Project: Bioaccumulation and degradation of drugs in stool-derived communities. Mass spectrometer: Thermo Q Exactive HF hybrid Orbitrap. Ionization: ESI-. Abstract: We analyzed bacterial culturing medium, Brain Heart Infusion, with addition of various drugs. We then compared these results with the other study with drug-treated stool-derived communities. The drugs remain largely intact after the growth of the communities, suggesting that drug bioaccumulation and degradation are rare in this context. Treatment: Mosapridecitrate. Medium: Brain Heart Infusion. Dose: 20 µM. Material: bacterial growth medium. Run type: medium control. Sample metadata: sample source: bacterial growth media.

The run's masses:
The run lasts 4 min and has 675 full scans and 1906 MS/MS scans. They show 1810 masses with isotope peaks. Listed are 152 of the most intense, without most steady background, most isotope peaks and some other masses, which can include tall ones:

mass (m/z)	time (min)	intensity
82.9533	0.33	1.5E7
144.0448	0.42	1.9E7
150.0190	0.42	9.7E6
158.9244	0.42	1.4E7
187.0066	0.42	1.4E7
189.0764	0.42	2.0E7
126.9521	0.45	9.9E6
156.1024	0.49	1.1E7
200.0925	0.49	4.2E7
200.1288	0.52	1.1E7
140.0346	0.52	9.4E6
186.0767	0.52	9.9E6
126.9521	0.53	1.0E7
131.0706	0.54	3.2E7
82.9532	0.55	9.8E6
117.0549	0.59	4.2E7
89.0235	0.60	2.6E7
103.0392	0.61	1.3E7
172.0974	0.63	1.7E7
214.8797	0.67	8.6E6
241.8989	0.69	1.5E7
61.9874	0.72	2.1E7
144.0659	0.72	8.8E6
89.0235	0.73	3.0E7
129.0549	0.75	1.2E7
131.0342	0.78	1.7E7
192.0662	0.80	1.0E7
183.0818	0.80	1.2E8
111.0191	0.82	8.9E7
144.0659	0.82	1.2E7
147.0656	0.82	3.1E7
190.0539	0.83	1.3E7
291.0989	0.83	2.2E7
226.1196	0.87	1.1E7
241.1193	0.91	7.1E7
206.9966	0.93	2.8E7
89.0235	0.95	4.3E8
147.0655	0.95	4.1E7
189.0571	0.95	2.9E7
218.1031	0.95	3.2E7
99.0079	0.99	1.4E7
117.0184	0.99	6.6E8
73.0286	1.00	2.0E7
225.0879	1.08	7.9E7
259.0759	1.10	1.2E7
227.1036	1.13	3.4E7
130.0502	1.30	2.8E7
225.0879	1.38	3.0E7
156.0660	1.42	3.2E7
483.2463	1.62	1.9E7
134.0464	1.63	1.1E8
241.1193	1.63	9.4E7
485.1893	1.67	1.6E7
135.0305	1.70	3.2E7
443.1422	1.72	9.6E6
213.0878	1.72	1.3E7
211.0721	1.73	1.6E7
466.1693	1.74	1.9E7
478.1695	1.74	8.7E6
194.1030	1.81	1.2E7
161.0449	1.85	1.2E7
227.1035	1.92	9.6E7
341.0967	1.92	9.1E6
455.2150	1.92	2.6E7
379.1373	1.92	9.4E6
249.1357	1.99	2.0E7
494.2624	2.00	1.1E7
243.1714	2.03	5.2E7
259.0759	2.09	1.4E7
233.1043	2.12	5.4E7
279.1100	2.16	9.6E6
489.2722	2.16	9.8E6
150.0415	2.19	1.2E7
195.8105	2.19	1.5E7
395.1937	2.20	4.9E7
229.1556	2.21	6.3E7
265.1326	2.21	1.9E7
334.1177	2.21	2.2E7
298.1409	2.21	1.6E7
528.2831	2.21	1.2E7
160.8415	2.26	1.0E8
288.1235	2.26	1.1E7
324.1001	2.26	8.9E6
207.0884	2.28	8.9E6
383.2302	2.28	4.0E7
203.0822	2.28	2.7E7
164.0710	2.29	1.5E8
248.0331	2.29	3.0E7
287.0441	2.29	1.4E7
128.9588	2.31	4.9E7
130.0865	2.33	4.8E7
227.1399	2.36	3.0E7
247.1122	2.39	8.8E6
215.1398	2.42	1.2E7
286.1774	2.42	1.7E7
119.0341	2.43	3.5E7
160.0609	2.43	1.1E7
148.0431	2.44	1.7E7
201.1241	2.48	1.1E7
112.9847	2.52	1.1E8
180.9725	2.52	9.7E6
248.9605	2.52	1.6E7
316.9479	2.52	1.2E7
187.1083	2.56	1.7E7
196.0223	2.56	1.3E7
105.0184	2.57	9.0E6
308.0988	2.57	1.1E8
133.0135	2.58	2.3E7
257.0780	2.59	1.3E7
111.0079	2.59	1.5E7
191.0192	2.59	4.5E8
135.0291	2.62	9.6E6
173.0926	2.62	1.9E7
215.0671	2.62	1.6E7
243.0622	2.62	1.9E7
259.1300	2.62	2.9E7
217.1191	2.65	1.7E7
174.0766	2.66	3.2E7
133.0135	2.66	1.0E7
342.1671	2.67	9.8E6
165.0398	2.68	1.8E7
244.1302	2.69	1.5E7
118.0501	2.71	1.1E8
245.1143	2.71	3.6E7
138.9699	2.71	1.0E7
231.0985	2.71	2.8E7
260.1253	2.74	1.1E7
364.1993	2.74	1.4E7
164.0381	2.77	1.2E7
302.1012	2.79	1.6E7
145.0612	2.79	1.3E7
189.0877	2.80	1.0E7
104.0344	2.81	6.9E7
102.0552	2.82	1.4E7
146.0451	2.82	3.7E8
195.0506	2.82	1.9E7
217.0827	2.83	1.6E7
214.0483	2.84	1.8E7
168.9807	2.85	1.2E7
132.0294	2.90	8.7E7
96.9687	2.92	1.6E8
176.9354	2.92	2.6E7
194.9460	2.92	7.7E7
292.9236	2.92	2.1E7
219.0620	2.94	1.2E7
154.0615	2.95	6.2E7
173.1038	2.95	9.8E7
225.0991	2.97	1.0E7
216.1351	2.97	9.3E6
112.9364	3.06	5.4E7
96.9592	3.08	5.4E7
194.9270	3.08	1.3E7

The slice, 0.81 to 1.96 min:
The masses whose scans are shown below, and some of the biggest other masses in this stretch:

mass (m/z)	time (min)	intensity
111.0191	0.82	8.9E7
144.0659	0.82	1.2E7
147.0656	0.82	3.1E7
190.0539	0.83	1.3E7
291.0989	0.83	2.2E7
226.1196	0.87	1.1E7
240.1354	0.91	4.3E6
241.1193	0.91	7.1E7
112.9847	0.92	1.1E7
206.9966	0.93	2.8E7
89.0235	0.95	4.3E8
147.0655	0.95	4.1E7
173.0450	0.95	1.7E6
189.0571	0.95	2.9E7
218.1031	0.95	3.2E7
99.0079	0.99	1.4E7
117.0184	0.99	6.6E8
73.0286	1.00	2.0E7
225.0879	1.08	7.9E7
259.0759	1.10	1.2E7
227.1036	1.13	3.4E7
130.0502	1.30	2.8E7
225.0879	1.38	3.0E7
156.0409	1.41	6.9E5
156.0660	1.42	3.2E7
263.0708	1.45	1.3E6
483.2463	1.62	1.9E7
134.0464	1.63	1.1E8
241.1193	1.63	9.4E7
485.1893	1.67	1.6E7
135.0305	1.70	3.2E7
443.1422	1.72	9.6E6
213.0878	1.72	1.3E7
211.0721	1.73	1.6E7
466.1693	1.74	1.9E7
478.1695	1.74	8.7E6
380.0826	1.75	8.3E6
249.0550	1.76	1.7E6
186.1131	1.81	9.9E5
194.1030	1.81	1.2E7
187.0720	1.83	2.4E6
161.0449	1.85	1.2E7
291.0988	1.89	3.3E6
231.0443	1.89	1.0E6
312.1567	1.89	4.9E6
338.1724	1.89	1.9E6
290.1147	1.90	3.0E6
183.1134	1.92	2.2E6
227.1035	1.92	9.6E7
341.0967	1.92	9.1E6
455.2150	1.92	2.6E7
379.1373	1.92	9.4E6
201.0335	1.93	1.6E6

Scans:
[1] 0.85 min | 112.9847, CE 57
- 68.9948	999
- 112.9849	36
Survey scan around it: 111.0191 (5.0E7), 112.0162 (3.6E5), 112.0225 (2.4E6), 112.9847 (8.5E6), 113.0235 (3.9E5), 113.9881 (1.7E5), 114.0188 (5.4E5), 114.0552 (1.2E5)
Likely Trifluoroacetic acid, O=C(O)C(F)(F)F (C2HF3O2, [M-H]-). A better scan would help confirm this. Confidence 0.77.
Possible structures for C2HF3O2 [M-H]- (probability): 77% Trifluoroacetic acid, O=C(O)C(F)(F)F | 23% something else
Peaks: 68.9948: CF3- | 112.9849: C2F3O2- (precursor)

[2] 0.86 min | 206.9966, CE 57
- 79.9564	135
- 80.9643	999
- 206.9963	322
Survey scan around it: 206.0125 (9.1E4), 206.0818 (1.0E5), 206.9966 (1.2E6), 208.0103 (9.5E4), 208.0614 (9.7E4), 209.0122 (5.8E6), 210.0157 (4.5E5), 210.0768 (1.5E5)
Likely formula C6H8O6S ([M-H]-, ion C6H7O6S-). Confidence 0.74.
Possible structures for C6H8O6S [M-H]- (probability): 8% furaneol sulfate, CC1=C(OS(=O)(=O)O)C(=O)C(C)O1 | 4% 2-(2,5-dioxooxolan-3-yl)ethanesulfonic acid, O=C1CC(CCS(=O)(=O)O)C(=O)O1 | 3% 2,7-dioxooxepane-4-sulfonic acid, O=C1CCC(S(=O)(=O)O)CC(=O)O1 | 85% something else
Peaks: 80.9643: HO3S- | 206.9963: C6H7O6S- (precursor)

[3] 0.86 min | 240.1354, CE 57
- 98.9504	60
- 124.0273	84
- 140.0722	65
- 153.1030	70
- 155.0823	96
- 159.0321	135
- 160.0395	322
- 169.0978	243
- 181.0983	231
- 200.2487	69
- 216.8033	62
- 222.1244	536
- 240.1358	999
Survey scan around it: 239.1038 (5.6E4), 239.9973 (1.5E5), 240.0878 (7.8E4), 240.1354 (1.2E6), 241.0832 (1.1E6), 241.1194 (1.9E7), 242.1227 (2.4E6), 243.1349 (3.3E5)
[M-H]- of C11H19N3O3; a weak lead is CC(C)CC1NC(=O)C(CCC(N)=O)NC1=O or something close to it. Confidence 0.56. Class: Carboxylic acids and derivatives.
Peaks: 140.0722: C7H10NO2- | 153.1030: C8H13N2O- | 155.0823: C7H11N2O2- | 169.0978: C8H13N2O2- | 181.0983: C9H13N2O2- | 222.1244: C11H16N3O2- | 240.1358: C11H18N3O3- (precursor)

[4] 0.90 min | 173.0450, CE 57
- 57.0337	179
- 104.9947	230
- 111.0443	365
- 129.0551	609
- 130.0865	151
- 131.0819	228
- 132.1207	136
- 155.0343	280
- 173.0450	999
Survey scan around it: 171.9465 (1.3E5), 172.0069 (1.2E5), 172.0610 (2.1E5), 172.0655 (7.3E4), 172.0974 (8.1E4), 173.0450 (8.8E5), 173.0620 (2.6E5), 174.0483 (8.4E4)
The ion is C7H9O5-. Confidence 1.00.
Peaks: 57.0337: C3H5O- | 111.0443: C6H7O2- | 129.0551: C6H9O3- | 155.0343: C7H7O4- | 173.0450: C7H9O5- (precursor)

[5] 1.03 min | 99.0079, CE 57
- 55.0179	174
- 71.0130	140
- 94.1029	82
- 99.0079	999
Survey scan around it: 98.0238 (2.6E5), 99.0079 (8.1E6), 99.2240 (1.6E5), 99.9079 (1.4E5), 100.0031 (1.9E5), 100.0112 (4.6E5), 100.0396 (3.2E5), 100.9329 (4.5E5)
Likely formula C4H4O3 ([M-H]-, ion C4H3O3-). Confidence 0.96.
Possible structures for C4H4O3 [M-H]- (probability): 37% Succinic anhydride, O=C1CCC(=O)O1 | 14% 2-hydroxybuta-2,3-dienoic acid, C=C=C(O)C(=O)O | 6% 4-oxobut-3-enoic acid, O=C=CCC(=O)O | 43% something else
Peaks: 55.0179: C3H3O- | 71.0130: C3H3O2- | 99.0079: C4H3O3- (precursor)

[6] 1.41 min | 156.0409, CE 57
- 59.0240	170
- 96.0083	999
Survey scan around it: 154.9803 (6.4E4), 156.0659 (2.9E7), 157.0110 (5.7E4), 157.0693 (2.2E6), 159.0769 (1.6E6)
Likely formula C5H7N3O3 ([M-H]-, ion C5H6N3O3-). Confidence 0.94.
Peaks: 96.0083: C4H2NO2-

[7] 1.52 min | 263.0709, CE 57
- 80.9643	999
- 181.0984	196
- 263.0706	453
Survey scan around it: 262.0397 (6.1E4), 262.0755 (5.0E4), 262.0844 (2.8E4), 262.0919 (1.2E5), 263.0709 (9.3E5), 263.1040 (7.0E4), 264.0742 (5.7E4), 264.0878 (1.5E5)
Likely formula C9H16N2O5S ([M-H]-, ion C9H15N2O5S-). Confidence 0.99.
Peaks: 80.9643: HO3S- | 181.0984: C9H13N2O2- | 263.0706: C9H15N2O5S- (precursor)

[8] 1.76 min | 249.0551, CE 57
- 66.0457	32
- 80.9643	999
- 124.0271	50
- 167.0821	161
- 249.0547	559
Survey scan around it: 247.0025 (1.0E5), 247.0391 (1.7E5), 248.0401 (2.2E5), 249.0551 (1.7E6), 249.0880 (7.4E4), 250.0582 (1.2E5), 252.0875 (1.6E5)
Likely formula C8H14N2O5S ([M-H]-, ion C8H13N2O5S-). Confidence 0.99.
Possible structures for C8H14N2O5S [M-H]- (probability): 16% CC(C)C1NC(=O)C(CS(=O)(=O)O)NC1=O (in silico) | 84% something else
Peaks: 80.9643: HO3S- | 167.0821: C8H11N2O2- | 249.0547: C8H13N2O5S- (precursor)

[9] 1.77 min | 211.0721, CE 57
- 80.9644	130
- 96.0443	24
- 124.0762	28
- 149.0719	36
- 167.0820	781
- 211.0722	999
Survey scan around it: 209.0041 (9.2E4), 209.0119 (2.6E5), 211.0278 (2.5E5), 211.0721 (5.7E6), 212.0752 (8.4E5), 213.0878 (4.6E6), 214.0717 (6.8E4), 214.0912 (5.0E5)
Likely formula C9H12N2O4 ([M-H]-, ion C9H11N2O4-). Confidence 0.98.
Peaks: 149.0719: C8H9N2O- | 167.0820: C8H11N2O2- | 211.0722: C9H11N2O4- (precursor)

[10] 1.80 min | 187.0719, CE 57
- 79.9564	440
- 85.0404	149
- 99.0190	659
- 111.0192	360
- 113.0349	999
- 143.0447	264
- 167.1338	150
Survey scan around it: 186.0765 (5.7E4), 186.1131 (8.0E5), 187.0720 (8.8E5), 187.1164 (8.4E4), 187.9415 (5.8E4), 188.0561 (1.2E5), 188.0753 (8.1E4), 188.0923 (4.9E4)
The ion is C7H11N2O4-. Confidence 1.00.
Peaks: 85.0404: C3H5N2O- | 99.0190: C3H3N2O2- | 111.0192: C4H3N2O2- | 113.0349: C4H5N2O2- | 143.0447: C5H7N2O3-

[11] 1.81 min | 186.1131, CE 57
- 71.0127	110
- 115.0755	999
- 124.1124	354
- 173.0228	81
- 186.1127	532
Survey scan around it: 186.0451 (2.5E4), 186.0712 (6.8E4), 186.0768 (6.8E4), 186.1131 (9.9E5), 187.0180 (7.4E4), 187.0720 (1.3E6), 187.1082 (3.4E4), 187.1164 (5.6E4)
Likely formula C9H17NO3 ([M-H]-, ion C9H16NO3-). Confidence 0.97. Class: Carboxylic acids and derivatives.
Possible structures for C9H17NO3 [M-H]- (probability): 50% 4-methyl-2-(2-oxopropylamino)pentanoic acid, CC(=O)CNC(CC(C)C)C(=O)O | 5% 3-methyl-2-(2-oxopropylamino)pentanoic acid, CCC(C)C(NCC(C)=O)C(=O)O | 45% something else
Peaks: 71.0127: C3H3O2- | 115.0755: C6H11O2- | 124.1124: C8H14N- | 186.1127: C9H16NO3- (precursor)

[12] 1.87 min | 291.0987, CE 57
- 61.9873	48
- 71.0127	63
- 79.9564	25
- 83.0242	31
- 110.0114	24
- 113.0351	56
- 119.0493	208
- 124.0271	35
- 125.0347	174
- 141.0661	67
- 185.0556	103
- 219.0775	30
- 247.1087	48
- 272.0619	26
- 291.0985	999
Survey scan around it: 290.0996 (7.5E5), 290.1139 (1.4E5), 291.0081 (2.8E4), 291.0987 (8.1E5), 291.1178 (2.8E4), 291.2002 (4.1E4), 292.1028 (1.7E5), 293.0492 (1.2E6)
The ion is C14H15N2O5-. Confidence 1.00.
Peaks: 71.0127: C3H3O2- | 83.0242: C3H3N2O- | 113.0351: C4H5N2O2- | 119.0493: C8H7O- | 125.0347: C5H5N2O2- | 141.0661: C6H9N2O2- | 185.0556: C7H9N2O4- | 219.0775: C11H11N2O3- | 247.1087: C13H15N2O3- | 291.0985: C14H15N2O5- (precursor)

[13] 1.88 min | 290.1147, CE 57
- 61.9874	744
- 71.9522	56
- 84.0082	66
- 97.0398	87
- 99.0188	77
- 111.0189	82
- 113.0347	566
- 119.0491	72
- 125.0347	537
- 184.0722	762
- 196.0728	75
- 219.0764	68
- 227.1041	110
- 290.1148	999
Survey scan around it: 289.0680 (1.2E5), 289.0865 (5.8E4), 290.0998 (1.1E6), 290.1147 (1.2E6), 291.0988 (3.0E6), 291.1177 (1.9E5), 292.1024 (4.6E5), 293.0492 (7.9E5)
The ion is C14H16N3O4-. Confidence 0.95. Class: Carboxylic acids and derivatives.
Peaks: 84.0082: C3H2NO2- | 97.0398: C4H5N2O- | 99.0188: C3H3N2O2- | 111.0189: C4H3N2O2- | 113.0347: C4H5N2O2- | 119.0491: C8H7O- | 125.0347: C5H5N2O2- | 184.0722: C7H10N3O3- | 219.0764: C11H11N2O3- | 290.1148: C14H16N3O4- (precursor)

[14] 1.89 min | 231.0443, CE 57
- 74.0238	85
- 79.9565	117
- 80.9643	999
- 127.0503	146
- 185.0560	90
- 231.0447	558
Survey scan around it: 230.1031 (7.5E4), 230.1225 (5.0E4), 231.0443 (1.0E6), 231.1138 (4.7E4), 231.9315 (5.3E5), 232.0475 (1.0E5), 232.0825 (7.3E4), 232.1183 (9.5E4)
Likely formula C8H12N2O4S ([M-H]-, ion C8H11N2O4S-). Confidence 0.98.
Peaks: 74.0238: C2H4NO2- | 80.9643: HO3S- | 127.0503: C5H7N2O2- | 185.0560: C7H9N2O4- | 231.0447: C8H11N2O4S- (precursor)

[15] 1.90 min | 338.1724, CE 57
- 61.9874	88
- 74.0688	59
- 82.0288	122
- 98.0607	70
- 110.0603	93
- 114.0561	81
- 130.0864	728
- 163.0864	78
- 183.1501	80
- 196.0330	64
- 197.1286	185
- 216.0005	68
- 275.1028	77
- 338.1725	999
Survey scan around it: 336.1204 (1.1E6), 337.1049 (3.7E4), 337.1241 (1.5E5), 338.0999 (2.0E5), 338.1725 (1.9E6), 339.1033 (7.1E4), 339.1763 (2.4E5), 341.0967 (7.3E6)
The ion is C16H24N3O5-. Confidence 0.94.
Peaks: 82.0288: C4H4NO- | 98.0607: C5H8NO- | 110.0603: C6H8NO- | 114.0561: C5H8NO2- | 130.0864: C6H12NO2- | 163.0864: C9H11N2O- | 183.1501: C10H19N2O- | 196.0330: C7H6N3O4- | 197.1286: C10H17N2O2- | 275.1028: C14H15N2O4- | 338.1725: C16H24N3O5- (precursor)

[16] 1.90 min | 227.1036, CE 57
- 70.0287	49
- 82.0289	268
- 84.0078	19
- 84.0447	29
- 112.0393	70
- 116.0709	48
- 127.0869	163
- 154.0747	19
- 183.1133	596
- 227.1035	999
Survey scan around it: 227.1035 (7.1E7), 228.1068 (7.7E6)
The ion is C10H15N2O4-. Confidence 1.00.
Peaks: 70.0287: C3H4NO- | 82.0289: C4H4NO- | 84.0447: C4H6NO- | 112.0393: C5H6NO2- | 116.0709: C5H10NO2- | 127.0869: C6H11N2O- | 183.1133: C9H15N2O2- | 227.1035: C10H15N2O4- (precursor)

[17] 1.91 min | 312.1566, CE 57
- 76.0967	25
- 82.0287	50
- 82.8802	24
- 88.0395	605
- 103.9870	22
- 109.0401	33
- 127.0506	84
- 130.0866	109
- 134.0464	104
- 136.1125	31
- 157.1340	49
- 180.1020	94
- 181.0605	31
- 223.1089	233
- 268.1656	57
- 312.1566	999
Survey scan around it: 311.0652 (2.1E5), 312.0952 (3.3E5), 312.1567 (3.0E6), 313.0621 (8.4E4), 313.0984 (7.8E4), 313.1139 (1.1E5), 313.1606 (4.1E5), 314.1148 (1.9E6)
The ion is C14H22N3O5-. Confidence 0.99.
Peaks: 82.0287: C4H4NO- | 88.0395: C3H6NO2- | 109.0401: C5H5N2O- | 127.0506: C5H7N2O2- | 130.0866: C6H12NO2- | 134.0464: C4H8NO4- | 136.1125: C9H14N- | 157.1340: C8H17N2O- | 180.1020: C10H14NO2- | 181.0605: C8H9N2O3- | 223.1089: C11H15N2O3- | 268.1656: C13H22N3O3- | 312.1566: C14H22N3O5- (precursor)

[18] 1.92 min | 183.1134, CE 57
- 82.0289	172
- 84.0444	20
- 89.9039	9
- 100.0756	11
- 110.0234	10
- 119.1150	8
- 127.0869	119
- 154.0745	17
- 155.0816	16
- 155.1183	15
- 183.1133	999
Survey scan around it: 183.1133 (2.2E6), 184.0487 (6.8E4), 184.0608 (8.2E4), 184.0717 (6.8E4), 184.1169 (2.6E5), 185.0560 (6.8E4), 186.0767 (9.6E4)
Elutes with scan 16, whose fragments include this mass, so it may be a piece formed before the scan. Going by this scan only: The ion is C9H15N2O2-. Confidence 1.00. Class: Carboxylic acids and derivatives. May be an in-source fragment.
Peaks: 82.0289: C4H4NO- | 84.0444: C4H6NO- | 100.0756: C5H10NO- | 110.0234: C5H4NO2- | 127.0869: C6H11N2O- | 155.0816: C7H11N2O2- | 155.1183: C8H15N2O- | 183.1133: C9H15N2O2- (precursor)

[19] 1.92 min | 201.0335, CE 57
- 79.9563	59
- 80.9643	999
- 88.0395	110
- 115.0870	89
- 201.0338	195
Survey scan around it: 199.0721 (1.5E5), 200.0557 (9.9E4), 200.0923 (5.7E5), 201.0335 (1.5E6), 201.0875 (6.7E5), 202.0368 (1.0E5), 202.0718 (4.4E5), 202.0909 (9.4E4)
Likely formula C7H10N2O3S ([M-H]-, ion C7H9N2O3S-). Confidence 0.99.
Possible structures for C7H10N2O3S [M-H]- (probability): 14% (4-aminoanilino)methanesulfonic acid, Nc1ccc(NCS(=O)(=O)O)cc1 | 7% (2,5-diaminophenyl)methanesulfonic acid, Nc1ccc(N)c(CS(=O)(=O)O)c1 | 79% something else
Peaks: 80.9643: HO3S- | 88.0395: C3H6NO2- | 201.0338: C7H9N2O3S- (precursor)

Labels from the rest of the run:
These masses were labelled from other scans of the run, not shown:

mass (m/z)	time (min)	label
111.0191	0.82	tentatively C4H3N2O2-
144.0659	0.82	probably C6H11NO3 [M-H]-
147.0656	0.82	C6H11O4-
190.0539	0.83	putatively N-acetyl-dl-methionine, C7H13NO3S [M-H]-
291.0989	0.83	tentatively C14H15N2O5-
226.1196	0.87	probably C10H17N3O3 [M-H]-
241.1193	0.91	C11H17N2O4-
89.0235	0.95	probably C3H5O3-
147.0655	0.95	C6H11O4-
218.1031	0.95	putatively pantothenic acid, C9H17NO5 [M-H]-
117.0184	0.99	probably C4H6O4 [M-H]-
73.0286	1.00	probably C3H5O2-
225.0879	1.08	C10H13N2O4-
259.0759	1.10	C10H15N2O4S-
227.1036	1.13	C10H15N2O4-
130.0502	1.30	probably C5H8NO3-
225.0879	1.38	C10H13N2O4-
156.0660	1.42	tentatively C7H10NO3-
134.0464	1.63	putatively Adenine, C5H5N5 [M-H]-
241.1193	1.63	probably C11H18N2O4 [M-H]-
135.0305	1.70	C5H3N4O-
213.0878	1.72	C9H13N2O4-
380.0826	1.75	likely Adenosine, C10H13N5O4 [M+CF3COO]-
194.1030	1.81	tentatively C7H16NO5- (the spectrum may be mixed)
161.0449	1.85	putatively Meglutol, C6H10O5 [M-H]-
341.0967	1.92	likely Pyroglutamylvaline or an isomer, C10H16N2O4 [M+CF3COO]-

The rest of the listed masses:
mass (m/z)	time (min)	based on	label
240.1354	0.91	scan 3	tentatively CC(C)CC1NC(=O)C(CCC(N)=O)NC1=O or an isomer, C11H19N3O3 [M-H]-
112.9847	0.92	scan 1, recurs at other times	likely Trifluoroacetic acid, C2HF3O2 [M-H]-, usually a lab contaminant (perhaps background, or a peak's tail)
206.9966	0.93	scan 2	probably C6H8O6S [M-H]-
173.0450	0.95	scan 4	C7H9O5-
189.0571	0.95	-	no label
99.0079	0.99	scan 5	probably C4H4O3 [M-H]-
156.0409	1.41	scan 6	probably C5H7N3O3 [M-H]-
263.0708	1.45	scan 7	probably C9H16N2O5S [M-H]-
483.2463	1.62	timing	probably [2M-H]- of the molecule that gives 241.1193 (C11H18N2O4)
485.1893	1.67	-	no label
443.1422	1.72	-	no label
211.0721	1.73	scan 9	probably C9H12N2O4 [M-H]-
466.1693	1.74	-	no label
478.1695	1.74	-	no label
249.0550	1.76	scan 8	probably C8H14N2O5S [M-H]-
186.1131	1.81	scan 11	probably C9H17NO3 [M-H]-
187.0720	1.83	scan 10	C7H11N2O4-
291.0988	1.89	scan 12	C14H15N2O5-
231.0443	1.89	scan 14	probably C8H12N2O4S [M-H]-
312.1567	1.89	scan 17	C14H22N3O5-
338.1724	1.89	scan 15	C16H24N3O5-
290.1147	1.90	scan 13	C14H16N3O4-
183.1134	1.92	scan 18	C9H15N2O2-
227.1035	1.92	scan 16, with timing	probably [M-H]- of the molecule that gives 341.0967 (likely Pyroglutamylvaline or an isomer)
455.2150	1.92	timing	probably [2M-H]- of the molecule that gives 341.0967 (likely Pyroglutamylvaline or an isomer)
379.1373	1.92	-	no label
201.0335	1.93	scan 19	probably C7H10N2O3S [M-H]-

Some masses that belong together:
- At 1.63 min, 2 masses probably come from one molecule, C11H18N2O4: 241.1193 [M-H]- and 483.2463 [2M-H]-.
- At 1.92 min, 3 masses probably come from one molecule, likely Pyroglutamylvaline or an isomer (C10H16N2O4): 341.0967 [M+CF3COO]-, 227.1035 [M-H]- and 455.2150 [2M-H]-.